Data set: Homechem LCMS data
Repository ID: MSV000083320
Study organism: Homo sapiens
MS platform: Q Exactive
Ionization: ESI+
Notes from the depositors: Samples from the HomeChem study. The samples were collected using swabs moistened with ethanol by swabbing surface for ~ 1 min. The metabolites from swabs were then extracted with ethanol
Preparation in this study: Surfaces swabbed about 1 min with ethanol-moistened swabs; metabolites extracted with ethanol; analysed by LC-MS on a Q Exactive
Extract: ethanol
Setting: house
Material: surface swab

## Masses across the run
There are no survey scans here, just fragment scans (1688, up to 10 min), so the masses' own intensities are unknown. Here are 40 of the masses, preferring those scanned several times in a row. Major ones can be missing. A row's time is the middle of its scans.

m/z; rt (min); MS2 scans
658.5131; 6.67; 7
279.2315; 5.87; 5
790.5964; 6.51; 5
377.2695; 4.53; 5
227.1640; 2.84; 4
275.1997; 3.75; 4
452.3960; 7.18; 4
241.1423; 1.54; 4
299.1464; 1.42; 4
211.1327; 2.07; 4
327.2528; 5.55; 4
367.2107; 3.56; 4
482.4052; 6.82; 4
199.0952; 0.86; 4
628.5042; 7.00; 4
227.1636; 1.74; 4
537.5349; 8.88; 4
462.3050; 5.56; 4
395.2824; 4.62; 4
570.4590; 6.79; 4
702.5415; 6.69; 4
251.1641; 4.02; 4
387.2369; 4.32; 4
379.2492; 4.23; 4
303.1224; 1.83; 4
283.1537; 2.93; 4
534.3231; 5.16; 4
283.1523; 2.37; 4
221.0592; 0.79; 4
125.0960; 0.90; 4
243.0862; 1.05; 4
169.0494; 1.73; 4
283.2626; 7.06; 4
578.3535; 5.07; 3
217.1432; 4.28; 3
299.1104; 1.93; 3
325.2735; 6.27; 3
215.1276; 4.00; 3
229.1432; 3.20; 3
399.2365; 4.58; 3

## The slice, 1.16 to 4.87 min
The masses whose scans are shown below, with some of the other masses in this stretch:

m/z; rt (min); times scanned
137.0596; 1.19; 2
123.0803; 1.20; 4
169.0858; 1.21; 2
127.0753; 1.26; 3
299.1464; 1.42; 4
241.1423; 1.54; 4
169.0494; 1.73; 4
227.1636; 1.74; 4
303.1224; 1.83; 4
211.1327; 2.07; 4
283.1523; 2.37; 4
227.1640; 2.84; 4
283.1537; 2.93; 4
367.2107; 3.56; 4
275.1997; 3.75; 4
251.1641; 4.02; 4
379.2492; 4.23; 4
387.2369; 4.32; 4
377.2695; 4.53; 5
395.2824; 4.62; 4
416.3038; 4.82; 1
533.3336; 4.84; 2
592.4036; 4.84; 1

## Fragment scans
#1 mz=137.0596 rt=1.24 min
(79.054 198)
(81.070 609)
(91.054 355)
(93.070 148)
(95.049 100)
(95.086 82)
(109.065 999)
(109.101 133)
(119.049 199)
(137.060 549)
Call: Ion formula C8H9O2+; adduct and structure open.
Peaks: 79.054 C6H7+ (loss of C2H2O2); 81.070 C6H9+ (loss of C2O2); 91.054 C7H7+ (loss of CH2O2); 93.070 C7H9+ (loss of CO2); 95.049 C6H7O+ (loss of C2H2O); 109.065 C7H9O+ (loss of CO); 119.049 C8H7O+ (loss of H2O); 137.060 C8H9O2+ (precursor)

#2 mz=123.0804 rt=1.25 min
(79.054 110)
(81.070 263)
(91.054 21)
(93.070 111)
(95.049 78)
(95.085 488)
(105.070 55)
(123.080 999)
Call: Ion formula C8H11O+; adduct and structure open.
Peaks: 79.054 C6H7+ (loss of C2H4O); 81.070 C6H9+ (loss of C2H2O); 91.054 C7H7+ (loss of CH4O); 93.070 C7H9+ (loss of CH2O); 95.049 C6H7O+ (loss of C2H4); 95.085 C7H11+ (loss of CO); 105.070 C8H9+ (loss of H2O)

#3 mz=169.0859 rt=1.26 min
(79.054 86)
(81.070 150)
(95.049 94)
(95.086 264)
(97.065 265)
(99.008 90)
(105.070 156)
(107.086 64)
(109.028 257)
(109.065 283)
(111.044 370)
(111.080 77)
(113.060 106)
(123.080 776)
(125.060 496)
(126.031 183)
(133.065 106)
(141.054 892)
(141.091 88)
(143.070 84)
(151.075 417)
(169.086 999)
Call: Ion formula C9H13O3+; adduct and structure open.
Peaks: 79.054 C6H7+ (loss of C3H6O3); 81.070 C6H9+ (loss of C3H4O3); 95.049 C6H7O+ (loss of C3H6O2); 95.086 C7H11+ (loss of C2H2O3); 97.065 C6H9O+ (loss of C3H4O2); 99.008 C4H3O3+ (loss of C5H10); 105.070 C8H9+ (loss of CH2O2 + H2O); 107.086 C8H11+ (loss of CH2O3); 109.028 C6H5O2+ (loss of C3H8O); 109.065 C7H9O+ (loss of C2H4O2); 111.044 C6H7O2+ (loss of C3H6O); 111.080 C7H11O+ (loss of C2H2O2); 113.060 C6H9O2+ (loss of C3H4O); 125.060 C7H9O2+ (loss of C2H4O); 126.031 C6H6O3+•; 133.065 C9H9O+ (loss of 2 H2O); 141.054 C7H9O3+ (loss of C2H4); 141.091 C8H13O2+ (loss of CO); 143.070 C7H11O3+ (loss of C2H2); 151.075 C9H11O2+ (loss of H2O); 169.086 C9H13O3+ (precursor)

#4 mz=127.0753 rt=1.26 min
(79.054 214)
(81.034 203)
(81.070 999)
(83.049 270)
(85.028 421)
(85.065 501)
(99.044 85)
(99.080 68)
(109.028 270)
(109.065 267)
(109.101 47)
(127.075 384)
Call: Ion formula C7H11O2+; adduct and structure open.
Peaks: 79.054 C6H7+ (loss of CH4O2); 81.034 C5H5O+ (loss of C2H6O); 81.070 C6H9+ (loss of CH2O2); 83.049 C5H7O+ (loss of C2H4O); 85.028 C4H5O2+ (loss of C3H6); 85.065 C5H9O+ (loss of C2H2O); 99.044 C5H7O2+ (loss of C2H4); 99.080 C6H11O+ (loss of CO); 109.065 C7H9O+ (loss of H2O); 127.075 C7H11O2+ (precursor)

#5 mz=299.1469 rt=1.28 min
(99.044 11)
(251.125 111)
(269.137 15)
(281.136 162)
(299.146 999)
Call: Likely formula C13H24O6 ([M+Na]+, ion C13H24NaO6+).
Peaks: 99.044 C5H7O2+; 251.125 C12H20NaO4+ (loss of CH4O2); 269.137 C12H22NaO5+ (loss of CH2O); 281.136 C13H22NaO5+ (loss of H2O); 299.146 C13H24NaO6+ (precursor)

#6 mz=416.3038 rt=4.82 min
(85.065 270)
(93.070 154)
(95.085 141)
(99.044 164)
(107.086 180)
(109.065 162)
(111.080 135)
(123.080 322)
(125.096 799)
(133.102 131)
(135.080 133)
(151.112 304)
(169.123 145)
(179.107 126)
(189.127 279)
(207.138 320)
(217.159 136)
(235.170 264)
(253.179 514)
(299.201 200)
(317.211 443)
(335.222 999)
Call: Low-mass fragments fit 169.123 C10H17O2+, 151.112 C10H15O+, 133.102 C10H13+, 111.080 C7H11O+, 109.065 C7H9O+, 107.086 C8H11+, 99.044 C5H7O2+, 95.085 C7H11+, 93.070 C7H9+, 85.065 C5H9O+.

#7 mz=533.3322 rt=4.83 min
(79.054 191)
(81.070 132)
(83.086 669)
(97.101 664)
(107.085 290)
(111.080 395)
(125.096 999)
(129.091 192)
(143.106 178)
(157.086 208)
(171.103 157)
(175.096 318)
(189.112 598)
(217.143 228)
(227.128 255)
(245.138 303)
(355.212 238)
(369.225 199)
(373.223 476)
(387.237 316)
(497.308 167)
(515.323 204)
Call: Ion formula probably C27H49O10+.
Peaks: 79.054 C6H7+; 81.070 C6H9+; 83.086 C6H11+; 97.101 C7H13+; 107.085 C8H11+; 111.080 C7H11O+; 129.091 C7H13O2+; 143.106 C8H15O2+; 157.086 C8H13O3+; 175.096 C8H15O4+; 189.112 C9H17O4+; 217.143 C11H21O4+; 227.128 C12H19O4+; 245.138 C12H21O5+; 355.212 C19H31O6+; 373.223 C19H33O7+; 387.237 C20H35O7+; 515.323 C27H47O9+ (loss of H2O)

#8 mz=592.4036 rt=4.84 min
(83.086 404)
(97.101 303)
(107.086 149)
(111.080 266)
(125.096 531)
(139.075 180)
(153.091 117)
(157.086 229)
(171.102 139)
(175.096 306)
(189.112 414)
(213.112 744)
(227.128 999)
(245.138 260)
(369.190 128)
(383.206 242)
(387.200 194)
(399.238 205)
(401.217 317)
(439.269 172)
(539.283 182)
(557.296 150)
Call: Ion formula probably C30H58NO10+. Another ion of the same compound would help confirm this.
Peaks: 83.086 C6H11+; 97.101 C7H13+; 107.086 C8H11+; 111.080 C7H11O+; 139.075 C8H11O2+; 153.091 C9H13O2+; 157.086 C8H13O3+; 171.102 C9H15O3+; 175.096 C8H15O4+; 189.112 C9H17O4+; 213.112 C11H17O4+; 227.128 C12H19O4+; 245.138 C12H21O5+

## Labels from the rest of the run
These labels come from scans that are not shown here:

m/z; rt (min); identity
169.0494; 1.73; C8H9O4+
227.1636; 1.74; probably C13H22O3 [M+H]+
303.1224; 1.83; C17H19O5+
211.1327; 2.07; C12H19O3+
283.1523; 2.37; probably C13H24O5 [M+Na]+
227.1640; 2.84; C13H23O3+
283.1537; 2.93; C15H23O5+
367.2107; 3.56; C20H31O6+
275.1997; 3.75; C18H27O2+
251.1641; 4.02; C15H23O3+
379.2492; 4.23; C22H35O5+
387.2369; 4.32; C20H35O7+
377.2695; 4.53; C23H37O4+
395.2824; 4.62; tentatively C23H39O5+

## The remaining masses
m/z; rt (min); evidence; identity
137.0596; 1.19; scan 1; C8H9O2+
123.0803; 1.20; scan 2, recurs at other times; C8H11O+ (perhaps background, or a peak's tail)
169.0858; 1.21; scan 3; C9H13O3+
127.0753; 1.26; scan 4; C7H11O2+
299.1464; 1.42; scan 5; probably C13H24O6 [M+Na]+
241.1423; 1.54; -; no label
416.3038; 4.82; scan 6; no label
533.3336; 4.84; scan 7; tentatively C27H49O10+
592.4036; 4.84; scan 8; tentatively C30H58NO10+